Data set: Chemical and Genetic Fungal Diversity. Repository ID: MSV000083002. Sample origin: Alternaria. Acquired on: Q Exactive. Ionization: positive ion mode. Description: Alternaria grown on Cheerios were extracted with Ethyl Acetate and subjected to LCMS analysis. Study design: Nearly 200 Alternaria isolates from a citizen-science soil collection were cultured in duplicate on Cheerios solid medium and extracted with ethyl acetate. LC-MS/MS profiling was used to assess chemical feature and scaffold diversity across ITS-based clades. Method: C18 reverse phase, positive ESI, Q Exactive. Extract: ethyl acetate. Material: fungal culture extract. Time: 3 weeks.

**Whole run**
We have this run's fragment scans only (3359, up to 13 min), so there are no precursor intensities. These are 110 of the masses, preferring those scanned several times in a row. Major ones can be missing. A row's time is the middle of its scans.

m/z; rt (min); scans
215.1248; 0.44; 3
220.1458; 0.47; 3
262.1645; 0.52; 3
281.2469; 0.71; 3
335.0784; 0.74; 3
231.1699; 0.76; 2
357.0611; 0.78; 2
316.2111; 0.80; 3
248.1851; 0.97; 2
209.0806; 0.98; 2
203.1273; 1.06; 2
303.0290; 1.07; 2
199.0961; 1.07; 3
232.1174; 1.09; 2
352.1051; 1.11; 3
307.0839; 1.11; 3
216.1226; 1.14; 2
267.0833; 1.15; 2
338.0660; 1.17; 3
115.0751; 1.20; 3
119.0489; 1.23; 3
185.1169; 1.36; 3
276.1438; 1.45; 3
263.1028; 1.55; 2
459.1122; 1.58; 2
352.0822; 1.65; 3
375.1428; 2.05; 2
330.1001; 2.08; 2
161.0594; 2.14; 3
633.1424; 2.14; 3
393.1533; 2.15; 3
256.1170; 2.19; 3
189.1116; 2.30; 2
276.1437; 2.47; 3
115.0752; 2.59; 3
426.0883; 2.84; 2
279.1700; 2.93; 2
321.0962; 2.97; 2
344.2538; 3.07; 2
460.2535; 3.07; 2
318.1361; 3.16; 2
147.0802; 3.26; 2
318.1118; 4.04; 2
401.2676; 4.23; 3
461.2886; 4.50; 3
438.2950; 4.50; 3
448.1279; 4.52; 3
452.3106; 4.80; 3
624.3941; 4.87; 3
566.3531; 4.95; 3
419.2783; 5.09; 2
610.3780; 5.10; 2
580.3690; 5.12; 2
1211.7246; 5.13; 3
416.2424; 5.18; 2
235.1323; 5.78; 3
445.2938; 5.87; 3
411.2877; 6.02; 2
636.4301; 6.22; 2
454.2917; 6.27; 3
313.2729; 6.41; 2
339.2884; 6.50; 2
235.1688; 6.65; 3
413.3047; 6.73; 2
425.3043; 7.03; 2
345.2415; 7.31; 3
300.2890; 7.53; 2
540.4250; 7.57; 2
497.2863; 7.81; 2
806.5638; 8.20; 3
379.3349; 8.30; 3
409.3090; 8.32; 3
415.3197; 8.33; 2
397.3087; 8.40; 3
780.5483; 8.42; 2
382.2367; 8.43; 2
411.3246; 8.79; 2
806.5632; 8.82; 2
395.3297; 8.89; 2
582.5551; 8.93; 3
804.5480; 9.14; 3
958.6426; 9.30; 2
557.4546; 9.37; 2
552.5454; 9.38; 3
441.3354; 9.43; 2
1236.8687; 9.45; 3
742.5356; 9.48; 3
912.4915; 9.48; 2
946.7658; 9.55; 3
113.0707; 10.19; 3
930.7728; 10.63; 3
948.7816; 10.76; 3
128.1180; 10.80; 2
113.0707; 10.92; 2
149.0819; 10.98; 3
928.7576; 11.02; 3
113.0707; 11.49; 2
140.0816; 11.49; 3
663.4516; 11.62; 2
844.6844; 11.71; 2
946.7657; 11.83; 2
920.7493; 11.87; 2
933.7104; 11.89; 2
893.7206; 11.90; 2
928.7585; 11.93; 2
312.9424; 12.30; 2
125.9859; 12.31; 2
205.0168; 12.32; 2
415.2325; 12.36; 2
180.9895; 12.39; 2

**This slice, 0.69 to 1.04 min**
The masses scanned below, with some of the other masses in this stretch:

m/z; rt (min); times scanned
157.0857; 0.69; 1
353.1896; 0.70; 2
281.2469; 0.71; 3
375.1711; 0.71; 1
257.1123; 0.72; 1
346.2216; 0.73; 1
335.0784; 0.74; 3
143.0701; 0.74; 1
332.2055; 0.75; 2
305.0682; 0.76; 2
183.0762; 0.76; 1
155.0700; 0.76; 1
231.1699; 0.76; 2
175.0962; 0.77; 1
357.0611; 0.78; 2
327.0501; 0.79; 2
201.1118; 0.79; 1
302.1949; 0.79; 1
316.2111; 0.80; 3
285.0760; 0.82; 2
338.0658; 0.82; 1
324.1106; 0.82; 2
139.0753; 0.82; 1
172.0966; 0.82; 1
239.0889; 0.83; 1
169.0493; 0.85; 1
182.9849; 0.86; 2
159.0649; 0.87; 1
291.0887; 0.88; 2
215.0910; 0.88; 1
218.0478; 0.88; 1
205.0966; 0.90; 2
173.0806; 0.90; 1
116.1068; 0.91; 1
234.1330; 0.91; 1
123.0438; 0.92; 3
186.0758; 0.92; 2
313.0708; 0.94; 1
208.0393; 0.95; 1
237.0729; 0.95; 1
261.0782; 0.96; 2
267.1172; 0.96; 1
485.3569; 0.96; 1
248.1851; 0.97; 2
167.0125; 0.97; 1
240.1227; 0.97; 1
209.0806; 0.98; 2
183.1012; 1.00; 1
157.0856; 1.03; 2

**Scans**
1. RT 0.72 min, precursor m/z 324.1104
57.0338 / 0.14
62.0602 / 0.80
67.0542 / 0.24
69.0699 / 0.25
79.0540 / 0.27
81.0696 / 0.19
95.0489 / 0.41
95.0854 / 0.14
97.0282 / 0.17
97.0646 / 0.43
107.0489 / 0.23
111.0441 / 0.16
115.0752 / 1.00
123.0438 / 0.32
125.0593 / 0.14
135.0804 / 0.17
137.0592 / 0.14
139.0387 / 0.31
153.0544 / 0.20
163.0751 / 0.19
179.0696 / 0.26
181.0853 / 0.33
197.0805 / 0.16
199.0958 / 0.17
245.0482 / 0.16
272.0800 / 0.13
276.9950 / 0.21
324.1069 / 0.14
Candidate ion formulas, none certain: C12H22NO7S+ 0.88. Under C12H22NO7S+: fragment formulas: 272.0800 C8H18NO7S+, 245.0482 C10H13O5S+, 199.0958 C10H15O4+, 197.0805 C10H13O4+, 181.0853 C10H13O3+, 179.0696 C10H11O3+, 163.0751 C10H11O2+, 153.0544 C8H9O3+, 139.0387 C7H7O3+, 137.0592 C8H9O2+, 135.0804 C9H11O+, 125.0593 C7H9O2+, 123.0438 C7H7O2+, 115.0752 C6H11O2+, 111.0441 C6H7O2+, 107.0489 C7H7O+, 97.0646 C6H9O+, 97.0282 C5H5O2+, 95.0854 C7H11+, 95.0489 C6H7O+, 81.0696 C6H9+, 79.0540 C6H7+, 69.0699 C5H9+, 67.0542 C5H7+, 62.0602 C2H8NO+, 57.0338 C3H5O+. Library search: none.

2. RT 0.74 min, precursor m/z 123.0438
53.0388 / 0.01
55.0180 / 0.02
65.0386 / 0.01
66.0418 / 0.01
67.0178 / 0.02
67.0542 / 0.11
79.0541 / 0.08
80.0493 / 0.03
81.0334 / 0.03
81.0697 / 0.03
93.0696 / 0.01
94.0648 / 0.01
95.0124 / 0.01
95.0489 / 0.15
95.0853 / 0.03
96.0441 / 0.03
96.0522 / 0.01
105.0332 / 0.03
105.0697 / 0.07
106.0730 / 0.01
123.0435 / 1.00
Tentative composition C7H7O2+. (p = 0.77).
Assigned peaks:
- 123.0435 C7H7O2+ (precursor)
- 105.0332 C7H5O+ (loss of H2O)
- 95.0489 C6H7O+ (loss of CO)
- 81.0334 C5H5O+ (loss of C2H2O)
- 79.0541 C6H7+ (loss of CO2)
- 67.0542 C5H7+ (loss of C2O2)
- 67.0178 C4H3O+ (loss of C3H4O)
- 65.0386 C5H5+ (loss of C2H2O2)
- 55.0180 C3H3O+ (loss of C4H4O)
- 53.0388 C4H5+ (loss of C3H2O2)

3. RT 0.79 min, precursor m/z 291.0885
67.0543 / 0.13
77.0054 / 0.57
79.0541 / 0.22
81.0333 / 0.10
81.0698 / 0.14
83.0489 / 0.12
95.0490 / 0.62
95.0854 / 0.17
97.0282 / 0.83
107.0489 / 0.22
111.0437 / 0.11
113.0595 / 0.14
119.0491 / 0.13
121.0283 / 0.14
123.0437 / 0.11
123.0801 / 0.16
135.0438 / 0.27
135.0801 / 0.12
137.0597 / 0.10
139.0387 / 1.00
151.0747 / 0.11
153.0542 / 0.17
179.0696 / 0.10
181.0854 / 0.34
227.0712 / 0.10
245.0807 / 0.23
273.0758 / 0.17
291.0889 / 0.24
Likely formula C12H18O6S ([M+H]+, ion C12H19O6S+). (p = 0.75).
Assigned peaks:
- 291.0889 C12H19O6S+ (precursor)
- 181.0854 C10H13O3+
- 179.0696 C10H11O3+
- 153.0542 C8H9O3+
- 151.0747 C9H11O2+
- 139.0387 C7H7O3+
- 137.0597 C8H9O2+
- 135.0801 C9H11O+
- 135.0438 C8H7O2+
- 123.0801 C8H11O+
- 123.0437 C7H7O2+
- 121.0283 C7H5O2+
- 119.0491 C8H7O+
- 113.0595 C6H9O2+
- 111.0437 C6H7O2+
- 107.0489 C7H7O+
- 97.0282 C5H5O2+
- 95.0854 C7H11+
- 95.0490 C6H7O+
- 83.0489 C5H7O+
- 81.0698 C6H9+
- 81.0333 C5H5O+
- 79.0541 C6H7+
- 77.0054 C2H5OS+
- 67.0543 C5H7+

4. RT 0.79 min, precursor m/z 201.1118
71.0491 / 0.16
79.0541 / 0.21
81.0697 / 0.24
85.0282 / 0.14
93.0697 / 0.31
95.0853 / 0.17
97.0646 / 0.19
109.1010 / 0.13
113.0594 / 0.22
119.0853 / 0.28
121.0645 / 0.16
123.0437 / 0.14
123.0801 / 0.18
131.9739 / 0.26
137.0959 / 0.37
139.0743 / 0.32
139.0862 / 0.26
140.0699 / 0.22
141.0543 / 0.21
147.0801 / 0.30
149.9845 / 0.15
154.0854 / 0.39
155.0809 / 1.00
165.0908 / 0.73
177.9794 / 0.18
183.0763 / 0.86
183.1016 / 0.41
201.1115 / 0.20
Likely formula C10H16O4 ([M+H]+, ion C10H17O4+). (p = 0.85).
Assigned peaks:
- 201.1115 C10H17O4+ (precursor)
- 183.1016 C10H15O3+ (loss of H2O)
- 165.0908 C10H13O2+ (loss of 2 H2O)
- 147.0801 C10H11O+ (loss of 3 H2O)
- 141.0543 C7H9O3+ (loss of C3H8O)
- 139.0743 C8H11O2+ (loss of C2H6O2)
- 137.0959 C9H13O+ (loss of CH2O2 + H2O)
- 123.0801 C8H11O+ (loss of C2H6O3)
- 123.0437 C7H7O2+
- 121.0645 C8H9O+
- 119.0853 C9H11+
- 113.0594 C6H9O2+ (loss of C4H8O2)
- 109.1010 C8H13+ (loss of C2H4O4)
- 97.0646 C6H9O+
- 95.0853 C7H11+
- 93.0697 C7H9+
- 85.0282 C4H5O2+
- 81.0697 C6H9+
- 79.0541 C6H7+
- 71.0491 C4H7O+

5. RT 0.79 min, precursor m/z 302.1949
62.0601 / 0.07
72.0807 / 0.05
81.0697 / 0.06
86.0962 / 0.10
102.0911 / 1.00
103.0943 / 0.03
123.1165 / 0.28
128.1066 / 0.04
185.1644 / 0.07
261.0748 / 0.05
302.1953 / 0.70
Tentative composition C15H28NO5+. (p = 0.74).
Assigned peaks:
- 302.1953 C15H28NO5+ (precursor)
- 123.1165 C9H15+
- 102.0911 C5H12NO+
- 86.0962 C5H12N+
- 81.0697 C6H9+
- 72.0807 C4H10N+
- 62.0601 C2H8NO+
Chance of each structure for C15H27NO5 [M+H]+:
- 0.18 CC1(C)CC(OC(=O)CCC(=O)O)CC(C)(C)N1CCO
- 0.05 CCON1C(C)(C)CC(OC(=O)CCC(=O)O)CC1(C)C
- 0.77 other

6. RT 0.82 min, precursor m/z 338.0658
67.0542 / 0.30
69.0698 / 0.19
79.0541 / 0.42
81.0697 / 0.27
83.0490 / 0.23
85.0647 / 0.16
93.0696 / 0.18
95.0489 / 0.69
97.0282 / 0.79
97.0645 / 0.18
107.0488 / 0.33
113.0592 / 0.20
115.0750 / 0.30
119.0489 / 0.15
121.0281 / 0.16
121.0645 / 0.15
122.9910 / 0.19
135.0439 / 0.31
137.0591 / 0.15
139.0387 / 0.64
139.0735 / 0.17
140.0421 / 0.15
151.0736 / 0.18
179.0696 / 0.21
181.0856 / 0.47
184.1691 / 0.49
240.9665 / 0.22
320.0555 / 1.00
Likely formula C12H14Cl2N2O4 ([M+NH4]+, ion C12H18Cl2N3O4+). This scan alone may not settle the call. (p = 0.76).
Assigned peaks:
- 320.0555 C12H16Cl2N3O3+ (loss of H2O)
- 181.0856 C10H13O3+
- 179.0696 C10H11O3+
- 151.0736 C7H9N3O+•
- 139.0735 C6H9N3O+•
- 139.0387 C7H7O3+
- 137.0591 C8H9O2+
- 135.0439 C8H7O2+
- 121.0645 C8H9O+
- 121.0281 C7H5O2+
- 119.0489 C8H7O+
- 115.0750 C6H11O2+
- 113.0592 C6H9O2+
- 107.0488 C7H7O+
- 97.0645 C6H9O+
- 97.0282 C5H5O2+
- 95.0489 C6H7O+
- 93.0696 C7H9+
- 85.0647 C5H9O+
- 83.0490 C5H7O+
- 81.0697 C6H9+
- 79.0541 C6H7+
- 69.0698 C5H9+
- 67.0542 C5H7+
Chance of each structure for C12H14Cl2N2O4 [M+NH4]+:
- 0.13 NC(=O)c1ccc(C(O)C(CO)NC(=O)C(Cl)Cl)cc1
- 0.09 O=CNc1ccc(C(O)C(CO)NC(=O)C(Cl)Cl)cc1 (in silico)
- 0.78 other

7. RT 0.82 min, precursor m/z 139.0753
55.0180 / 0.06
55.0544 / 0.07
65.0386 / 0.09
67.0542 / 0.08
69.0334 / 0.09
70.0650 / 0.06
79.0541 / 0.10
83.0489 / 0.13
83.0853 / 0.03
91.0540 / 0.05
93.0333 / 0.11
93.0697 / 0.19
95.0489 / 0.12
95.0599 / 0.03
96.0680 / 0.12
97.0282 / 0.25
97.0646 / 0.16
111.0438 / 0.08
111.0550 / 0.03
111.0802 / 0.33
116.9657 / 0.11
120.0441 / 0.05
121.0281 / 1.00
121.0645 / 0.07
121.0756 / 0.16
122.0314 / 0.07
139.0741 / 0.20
Composition C8H11O2+; not identified further.

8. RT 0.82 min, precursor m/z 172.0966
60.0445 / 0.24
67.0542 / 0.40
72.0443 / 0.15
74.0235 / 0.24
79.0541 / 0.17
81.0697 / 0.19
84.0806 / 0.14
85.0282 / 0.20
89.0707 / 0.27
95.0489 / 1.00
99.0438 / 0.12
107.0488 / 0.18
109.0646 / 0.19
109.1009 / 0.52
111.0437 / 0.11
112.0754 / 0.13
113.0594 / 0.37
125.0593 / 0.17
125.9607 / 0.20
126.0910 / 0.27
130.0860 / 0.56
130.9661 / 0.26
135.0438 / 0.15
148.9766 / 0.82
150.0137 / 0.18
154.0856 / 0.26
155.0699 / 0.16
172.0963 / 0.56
Tentative composition C8H14NO3+. (p = 0.81).
Assigned peaks:
- 172.0963 C8H14NO3+ (precursor)
- 155.0699 C8H11O3+ (loss of NH3)
- 154.0856 C8H12NO2+ (loss of H2O)
- 130.0860 C6H12NO2+ (loss of C2H2O)
- 126.0910 C7H12NO+ (loss of CH2O2)
- 125.0593 C7H9O2+ (loss of CH5NO)
- 113.0594 C6H9O2+ (loss of C2H5NO)
- 112.0754 C6H10NO+ (loss of C2H4O2)
- 111.0437 C6H7O2+ (loss of C2H7NO)
- 109.0646 C7H9O+ (loss of CH5NO2)
- 107.0488 C7H7O+
- 99.0438 C5H7O2+ (loss of C3H7NO)
- 95.0489 C6H7O+ (loss of C2H7NO2)
- 85.0282 C4H5O2+ (loss of C4H9NO)
- 84.0806 C5H10N+ (loss of C3H4O3)
- 81.0697 C6H9+ (loss of C2H5NO3)
- 79.0541 C6H7+ (loss of C2H7NO3)
- 74.0235 C2H4NO2+ (loss of C6H10O)
- 72.0443 C3H6NO+
- 67.0542 C5H7+
- 60.0445 C2H6NO+

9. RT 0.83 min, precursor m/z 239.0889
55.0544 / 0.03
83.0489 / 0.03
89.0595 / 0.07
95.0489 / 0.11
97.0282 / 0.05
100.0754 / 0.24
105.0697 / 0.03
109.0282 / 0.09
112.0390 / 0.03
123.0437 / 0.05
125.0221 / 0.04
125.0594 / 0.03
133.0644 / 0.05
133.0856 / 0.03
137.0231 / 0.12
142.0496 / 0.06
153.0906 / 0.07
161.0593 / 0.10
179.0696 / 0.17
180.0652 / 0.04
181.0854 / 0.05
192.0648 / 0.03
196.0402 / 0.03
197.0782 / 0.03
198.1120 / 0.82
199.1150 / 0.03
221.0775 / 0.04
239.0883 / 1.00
Composition C10H16NaO5+; not identified further. Another ion of the same compound would help confirm this.

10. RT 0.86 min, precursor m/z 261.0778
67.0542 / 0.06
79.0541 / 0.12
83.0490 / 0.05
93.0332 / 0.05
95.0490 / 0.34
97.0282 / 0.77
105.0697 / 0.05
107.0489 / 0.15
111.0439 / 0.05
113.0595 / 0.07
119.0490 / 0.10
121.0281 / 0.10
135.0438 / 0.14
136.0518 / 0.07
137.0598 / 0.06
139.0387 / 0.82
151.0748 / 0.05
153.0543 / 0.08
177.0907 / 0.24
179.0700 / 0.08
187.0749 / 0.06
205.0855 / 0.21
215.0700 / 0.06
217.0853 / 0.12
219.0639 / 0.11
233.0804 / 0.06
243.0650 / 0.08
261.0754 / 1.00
Candidate ion formulas, none certain: C11H17O5S+ 0.72. The first would be C11H16O5S as [M+H]+. Under C11H17O5S+: fragments: 179.0700 C10H11O3+, 177.0907 C11H13O2+, 153.0543 C8H9O3+, 151.0748 C9H11O2+, 139.0387 C7H7O3+, 137.0598 C8H9O2+, 135.0438 C8H7O2+, 121.0281 C7H5O2+, 119.0490 C8H7O+, 113.0595 C6H9O2+, 111.0439 C6H7O2+, 107.0489 C7H7O+, 105.0697 C8H9+, 97.0282 C5H5O2+, 95.0490 C6H7O+, 93.0332 C6H5O+, 83.0490 C5H7O+, 79.0541 C6H7+, 67.0542 C5H7+. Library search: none.

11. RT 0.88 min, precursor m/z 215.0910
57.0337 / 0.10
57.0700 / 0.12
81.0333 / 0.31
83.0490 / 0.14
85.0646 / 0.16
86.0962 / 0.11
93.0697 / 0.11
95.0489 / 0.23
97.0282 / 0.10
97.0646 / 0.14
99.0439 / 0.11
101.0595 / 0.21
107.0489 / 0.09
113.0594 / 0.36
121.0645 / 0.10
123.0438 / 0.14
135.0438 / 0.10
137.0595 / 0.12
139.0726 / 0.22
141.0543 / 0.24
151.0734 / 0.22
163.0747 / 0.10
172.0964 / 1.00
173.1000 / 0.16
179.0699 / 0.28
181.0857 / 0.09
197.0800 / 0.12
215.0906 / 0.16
Precursor loses H2O to 197.0800, 2 H2O to 179.0699, C5H8O4 to 83.0490. Small ions: 141.0543 C7H9O3+, 123.0438 C7H7O2+, 121.0645 C8H9O+, 113.0594 C6H9O2+, 107.0489 C7H7O+, 101.0595 C5H9O2+, 99.0439 C5H7O2+, 97.0646 C6H9O+, 97.0282 C5H5O2+, 95.0489 C6H7O+, 93.0697 C7H9+, 85.0646 C5H9O+, 83.0490 C5H7O+, 81.0333 C5H5O+, 57.0700 C4H9+, 57.0337 C3H5O+. No formula scored well. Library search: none.

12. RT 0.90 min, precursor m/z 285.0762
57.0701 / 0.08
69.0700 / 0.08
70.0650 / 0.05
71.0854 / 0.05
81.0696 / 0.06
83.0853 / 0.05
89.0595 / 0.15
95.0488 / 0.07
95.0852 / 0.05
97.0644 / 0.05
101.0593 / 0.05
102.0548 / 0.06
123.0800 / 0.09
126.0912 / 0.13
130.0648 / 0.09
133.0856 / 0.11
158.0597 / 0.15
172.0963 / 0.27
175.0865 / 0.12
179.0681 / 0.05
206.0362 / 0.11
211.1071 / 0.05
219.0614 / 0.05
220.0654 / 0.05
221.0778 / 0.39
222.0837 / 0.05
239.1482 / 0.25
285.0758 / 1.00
Small ions: 133.0856 C6H13O3+, 130.0648 C9H8N+, 126.0912 C7H12NO+, 102.0548 C4H8NO2+, 101.0593 C5H9O2+, 97.0644 C6H9O+, 95.0488 C6H7O+, 89.0595 C4H9O2+, 83.0853 C6H11+, 81.0696 C6H9+, 71.0854 C5H11+, 70.0650 C4H8N+, 69.0700 C5H9+, 57.0701 C4H9+. No formula scored well. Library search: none.

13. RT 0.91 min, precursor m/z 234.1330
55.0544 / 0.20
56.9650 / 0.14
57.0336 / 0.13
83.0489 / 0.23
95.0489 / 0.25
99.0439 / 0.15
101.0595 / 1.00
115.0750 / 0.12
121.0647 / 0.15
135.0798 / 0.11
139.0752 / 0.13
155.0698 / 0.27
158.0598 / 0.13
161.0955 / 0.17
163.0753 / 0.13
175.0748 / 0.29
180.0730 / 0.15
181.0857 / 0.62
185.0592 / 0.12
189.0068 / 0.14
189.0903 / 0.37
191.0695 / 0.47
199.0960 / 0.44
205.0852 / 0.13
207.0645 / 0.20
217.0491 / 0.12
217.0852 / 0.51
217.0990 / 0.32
Likely formula C10H16O5 ([M+NH4]+, ion C10H20NO5+). (p = 0.98).
Assigned peaks:
- 199.0960 C10H15O4+ (loss of H2O + NH3)
- 181.0857 C10H13O3+ (loss of 2 H2O + NH3)
- 163.0753 C10H11O2+
- 155.0698 C8H11O3+
- 139.0752 C8H11O2+
- 135.0798 C9H11O+
- 121.0647 C8H9O+
- 115.0750 C6H11O2+
- 101.0595 C5H9O2+
- 99.0439 C5H7O2+
- 95.0489 C6H7O+
- 83.0489 C5H7O+
- 57.0336 C3H5O+
- 55.0544 C4H7+

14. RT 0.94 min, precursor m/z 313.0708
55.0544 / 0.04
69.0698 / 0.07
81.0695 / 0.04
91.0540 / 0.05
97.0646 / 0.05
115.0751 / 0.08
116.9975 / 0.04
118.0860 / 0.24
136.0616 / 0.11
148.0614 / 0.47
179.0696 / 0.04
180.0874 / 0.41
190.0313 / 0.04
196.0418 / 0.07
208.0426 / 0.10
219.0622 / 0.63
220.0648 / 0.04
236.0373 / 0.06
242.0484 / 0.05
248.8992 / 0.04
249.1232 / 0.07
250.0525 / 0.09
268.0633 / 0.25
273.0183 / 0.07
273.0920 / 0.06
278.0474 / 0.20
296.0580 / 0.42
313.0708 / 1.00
Comes out with scan 3, and together they fit one molecule, C12H18O6S, as [M+H]+ there and [M+Na]+ here. So this ion is probably C12H18NaO6S+.

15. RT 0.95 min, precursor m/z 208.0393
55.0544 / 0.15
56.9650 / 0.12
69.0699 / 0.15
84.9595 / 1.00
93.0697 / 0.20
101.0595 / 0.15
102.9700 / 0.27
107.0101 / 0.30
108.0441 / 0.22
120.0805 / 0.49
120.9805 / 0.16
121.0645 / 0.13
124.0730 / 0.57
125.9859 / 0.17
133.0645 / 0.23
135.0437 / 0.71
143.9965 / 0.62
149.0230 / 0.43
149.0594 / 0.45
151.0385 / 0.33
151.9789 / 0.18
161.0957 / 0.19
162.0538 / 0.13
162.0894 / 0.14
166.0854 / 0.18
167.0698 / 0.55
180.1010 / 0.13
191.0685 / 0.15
Tentative composition C8H11NNaO2S+. Another ion of the same compound would help confirm this.

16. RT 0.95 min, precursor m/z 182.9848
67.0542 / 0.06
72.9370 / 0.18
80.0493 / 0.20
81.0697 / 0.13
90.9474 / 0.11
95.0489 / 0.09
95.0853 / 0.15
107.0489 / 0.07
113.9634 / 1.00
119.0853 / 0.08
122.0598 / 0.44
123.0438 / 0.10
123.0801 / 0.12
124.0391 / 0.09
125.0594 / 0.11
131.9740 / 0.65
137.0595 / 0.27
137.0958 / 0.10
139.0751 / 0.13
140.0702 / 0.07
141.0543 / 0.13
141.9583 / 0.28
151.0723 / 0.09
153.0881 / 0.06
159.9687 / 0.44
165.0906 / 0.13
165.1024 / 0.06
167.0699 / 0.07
Likely iron adduct ion: FeC5H7N2O2+. This scan alone may not settle the call. (p = 0.92)

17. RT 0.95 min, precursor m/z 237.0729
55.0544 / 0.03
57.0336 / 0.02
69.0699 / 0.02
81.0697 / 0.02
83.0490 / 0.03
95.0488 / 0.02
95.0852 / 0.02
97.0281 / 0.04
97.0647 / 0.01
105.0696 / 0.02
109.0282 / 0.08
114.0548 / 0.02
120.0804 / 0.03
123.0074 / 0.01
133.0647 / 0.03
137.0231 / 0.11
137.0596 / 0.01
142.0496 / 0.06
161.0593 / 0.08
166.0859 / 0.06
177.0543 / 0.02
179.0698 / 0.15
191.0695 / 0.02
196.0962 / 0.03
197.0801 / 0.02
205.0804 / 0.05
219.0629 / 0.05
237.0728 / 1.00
Precursor loses H2O to 219.0629. Small ions: 142.0496 C6H8NO3+, 137.0596 C8H9O2+, 114.0548 C5H8NO2+, 109.0282 C6H5O2+, 105.0696 C8H9+, 97.0647 C6H9O+, 97.0281 C5H5O2+, 95.0852 C7H11+, 95.0488 C6H7O+, 83.0490 C5H7O+, 81.0697 C6H9+, 69.0699 C5H9+, 57.0336 C3H5O+, 55.0544 C4H7+. No formula scored well. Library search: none.

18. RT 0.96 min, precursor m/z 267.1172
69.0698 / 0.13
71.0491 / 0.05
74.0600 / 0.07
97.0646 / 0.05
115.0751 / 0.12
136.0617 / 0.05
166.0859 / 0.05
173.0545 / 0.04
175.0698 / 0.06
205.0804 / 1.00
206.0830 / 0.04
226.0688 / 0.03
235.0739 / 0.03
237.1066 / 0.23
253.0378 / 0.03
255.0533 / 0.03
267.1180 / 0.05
Likely formula C8H16N6O3 ([M+Na]+, ion C8H16N6NaO3+). (p = 0.74).
Assigned peaks:
- 267.1180 C8H16N6NaO3+ (precursor)
- 237.1066 C7H14N6NaO2+ (loss of CH2O)
- 205.0804 C6H10N6NaO+ (loss of C2H6O2)
- 136.0617 C5H6N5+
- 74.0600 C3H8NO+
- 71.0491 C4H7O+
Chance of each structure for C8H16N6O3 [M+Na]+:
- 0.47 COCN(COC)c1nc(N)nc(NCO)n1
- 0.10 COCNc1nc(NCO)nc(NCOC)n1
- 0.05 COCNc1nc(N)nc(N(CO)COC)n1
- 0.38 other

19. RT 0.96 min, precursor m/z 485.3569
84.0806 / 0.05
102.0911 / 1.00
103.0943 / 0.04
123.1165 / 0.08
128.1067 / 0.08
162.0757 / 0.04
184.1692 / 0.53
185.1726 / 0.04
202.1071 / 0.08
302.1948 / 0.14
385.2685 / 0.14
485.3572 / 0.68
Likely formula C26H48N2O6 ([M+H]+, ion C26H49N2O6+). (p = 0.98). Likely class: Piperidines.
Assigned peaks:
- 485.3572 C26H49N2O6+ (precursor)
- 385.2685 C20H37N2O5+
- 302.1948 C15H28NO5+
- 202.1071 C9H16NO4+
- 184.1692 C11H22NO+
- 128.1067 C7H14NO+
- 123.1165 C9H15+
- 102.0911 C5H12NO+
- 84.0806 C5H10N+
Chance of each structure for C26H48N2O6 [M+H]+:
- 0.49 CC1(C)CC(OC(=O)CCC(=O)OC2CC(C)(C)N(CCO)C(C)(C)C2)CC(C)(C)N1CCO
- 0.05 CCON1C(C)(C)CC(OC(=O)CCC(=O)OC2CC(C)(C)N(OCC)C(C)(C)C2)CC1(C)C
- 0.46 other

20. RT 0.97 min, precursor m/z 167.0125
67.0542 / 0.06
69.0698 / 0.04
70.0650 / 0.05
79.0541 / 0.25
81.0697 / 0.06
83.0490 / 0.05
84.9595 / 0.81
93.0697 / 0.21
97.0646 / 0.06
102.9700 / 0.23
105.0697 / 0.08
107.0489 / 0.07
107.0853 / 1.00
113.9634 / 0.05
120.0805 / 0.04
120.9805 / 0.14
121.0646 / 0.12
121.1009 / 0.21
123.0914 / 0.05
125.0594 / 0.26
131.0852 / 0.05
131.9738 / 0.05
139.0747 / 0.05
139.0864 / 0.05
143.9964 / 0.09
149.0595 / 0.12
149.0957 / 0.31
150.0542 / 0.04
Reads as inorganic or metal-containing ion. This scan alone may not settle the call. (p = 0.78)

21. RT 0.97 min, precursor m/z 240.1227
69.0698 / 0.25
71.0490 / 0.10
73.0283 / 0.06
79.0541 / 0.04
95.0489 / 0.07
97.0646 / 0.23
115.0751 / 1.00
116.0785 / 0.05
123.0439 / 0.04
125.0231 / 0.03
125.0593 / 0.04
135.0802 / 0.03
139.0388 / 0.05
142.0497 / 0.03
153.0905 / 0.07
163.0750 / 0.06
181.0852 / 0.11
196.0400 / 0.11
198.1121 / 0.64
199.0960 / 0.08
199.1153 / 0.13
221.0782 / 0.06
Likely formula C12H17NO4 ([M+H]+, ion C12H18NO4+). (p = 0.74).
Assigned peaks:
- 199.0960 C10H15O4+ (loss of C2H3N)
- 198.1121 C10H16NO3+ (loss of C2H2O)
- 181.0852 C10H13O3+ (loss of C2H5NO)
- 163.0750 C10H11O2+ (loss of C2H7NO2)
- 153.0905 C9H13O2+ (loss of C3H5NO2)
- 139.0388 C7H7O3+
- 123.0439 C7H7O2+
- 115.0751 C6H11O2+
- 97.0646 C6H9O+
- 95.0489 C6H7O+
- 79.0541 C6H7+
- 73.0283 C3H5O2+
- 71.0490 C4H7O+
- 69.0698 C5H9+

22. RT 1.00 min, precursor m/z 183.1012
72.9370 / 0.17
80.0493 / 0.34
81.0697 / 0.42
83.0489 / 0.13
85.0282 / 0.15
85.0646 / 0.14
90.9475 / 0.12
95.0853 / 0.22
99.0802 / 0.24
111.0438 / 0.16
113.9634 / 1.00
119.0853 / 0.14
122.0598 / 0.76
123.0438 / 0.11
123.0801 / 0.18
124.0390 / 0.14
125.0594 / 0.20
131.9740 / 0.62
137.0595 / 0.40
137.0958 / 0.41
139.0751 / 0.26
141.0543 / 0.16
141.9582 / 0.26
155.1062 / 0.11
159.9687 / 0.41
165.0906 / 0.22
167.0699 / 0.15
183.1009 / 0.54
Likely formula C10H14O3 ([M+H]+, ion C10H15O3+). (p = 0.79).
Assigned peaks:
- 183.1009 C10H15O3+ (precursor)
- 167.0699 C9H11O3+ (loss of CH4)
- 165.0906 C10H13O2+ (loss of H2O)
- 155.1062 C9H15O2+ (loss of CO)
- 141.0543 C7H9O3+ (loss of C3H6)
- 139.0751 C8H11O2+ (loss of C2H4O)
- 137.0958 C9H13O+ (loss of CH2O2)
- 137.0595 C8H9O2+ (loss of C2H6O)
- 125.0594 C7H9O2+ (loss of C3H6O)
- 123.0801 C8H11O+ (loss of C2H4O2)
- 123.0438 C7H7O2+ (loss of C3H8O)
- 119.0853 C9H11+ (loss of CH2O2 + H2O)
- 111.0438 C6H7O2+ (loss of C4H8O)
- 99.0802 C6H11O+ (loss of C4H4O2)
- 95.0853 C7H11+ (loss of C3H4O3)
- 85.0646 C5H9O+ (loss of C5H6O2)
- 85.0282 C4H5O2+ (loss of C6H10O)
- 83.0489 C5H7O+
- 81.0697 C6H9+

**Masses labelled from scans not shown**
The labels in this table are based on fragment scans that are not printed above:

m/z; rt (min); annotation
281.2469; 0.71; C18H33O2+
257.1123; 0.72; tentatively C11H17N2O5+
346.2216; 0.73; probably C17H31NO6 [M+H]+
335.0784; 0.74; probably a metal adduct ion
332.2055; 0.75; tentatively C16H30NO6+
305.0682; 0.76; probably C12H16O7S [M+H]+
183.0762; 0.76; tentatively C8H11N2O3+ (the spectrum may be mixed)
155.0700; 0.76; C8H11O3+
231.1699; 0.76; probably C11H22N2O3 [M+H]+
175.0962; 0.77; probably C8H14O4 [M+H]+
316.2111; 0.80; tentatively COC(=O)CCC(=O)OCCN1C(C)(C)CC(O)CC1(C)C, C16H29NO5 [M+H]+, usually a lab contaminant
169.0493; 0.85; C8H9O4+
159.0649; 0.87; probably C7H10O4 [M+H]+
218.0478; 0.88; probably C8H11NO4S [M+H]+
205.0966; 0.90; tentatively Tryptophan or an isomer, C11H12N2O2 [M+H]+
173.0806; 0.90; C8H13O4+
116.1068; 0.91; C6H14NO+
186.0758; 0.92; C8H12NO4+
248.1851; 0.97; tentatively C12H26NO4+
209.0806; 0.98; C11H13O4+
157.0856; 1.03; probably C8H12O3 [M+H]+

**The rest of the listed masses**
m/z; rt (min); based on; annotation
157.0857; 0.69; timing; probably [M+H-H2O]+ of the molecule that gives 175.0962 (C8H14O4)
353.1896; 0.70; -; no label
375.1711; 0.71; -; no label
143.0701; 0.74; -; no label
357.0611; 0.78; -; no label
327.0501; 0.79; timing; probably [M+Na]+ of the molecule that gives 305.0682 (C12H16O7S)
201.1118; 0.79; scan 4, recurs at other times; probably C10H16O4 [M+H]+ (perhaps background, or a peak's tail)
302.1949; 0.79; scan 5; tentatively C15H28NO5+
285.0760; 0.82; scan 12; no label
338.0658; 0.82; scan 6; probably C12H14Cl2N2O4 [M+NH4]+
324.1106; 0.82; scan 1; no label
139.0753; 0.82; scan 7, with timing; probably [M+H-2H2O]+ of the molecule that gives 175.0962 (C8H14O4)
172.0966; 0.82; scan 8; tentatively C8H14NO3+
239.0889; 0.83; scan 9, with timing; probably [M+Na]+ of the molecule that gives 234.1330 (C10H16O5)
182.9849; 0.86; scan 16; probably an iron adduct ion
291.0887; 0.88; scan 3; probably C12H18O6S [M+H]+
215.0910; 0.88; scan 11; no label
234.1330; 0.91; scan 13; probably C10H16O5 [M+NH4]+
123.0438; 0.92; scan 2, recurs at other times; tentatively C7H7O2+ (perhaps background, or a peak's tail)
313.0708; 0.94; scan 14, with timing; probably [M+Na]+ of the molecule that gives 291.0887 (C12H18O6S)
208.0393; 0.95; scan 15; tentatively C8H11NNaO2S+
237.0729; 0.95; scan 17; no label
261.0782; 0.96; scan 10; no label
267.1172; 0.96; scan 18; probably C8H16N6O3 [M+Na]+
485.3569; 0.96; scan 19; probably C26H48N2O6 [M+H]+
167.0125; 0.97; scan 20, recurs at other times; probably an inorganic or metal-containing ion (perhaps background, or a peak's tail)
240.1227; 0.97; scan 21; probably C12H17NO4 [M+H]+
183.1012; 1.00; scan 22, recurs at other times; probably C10H14O3 [M+H]+ (perhaps background, or a peak's tail)

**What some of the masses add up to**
- At 0.76 min, 2 masses probably come from one molecule, C12H16O7S: 305.0682 [M+H]+ and 327.0501 [M+Na]+.
- At 0.77 min, 3 masses probably come from one molecule, C8H14O4: 175.0962 [M+H]+, 157.0857 [M+H-H2O]+ and 139.0753 [M+H-2H2O]+.
- At 0.88 min, 2 masses probably come from one molecule, C12H18O6S: 291.0887 [M+H]+ and 313.0708 [M+Na]+.
- At 0.91 min, 2 masses probably come from one molecule, C10H16O5: 234.1330 [M+NH4]+ and 239.0889 [M+Na]+.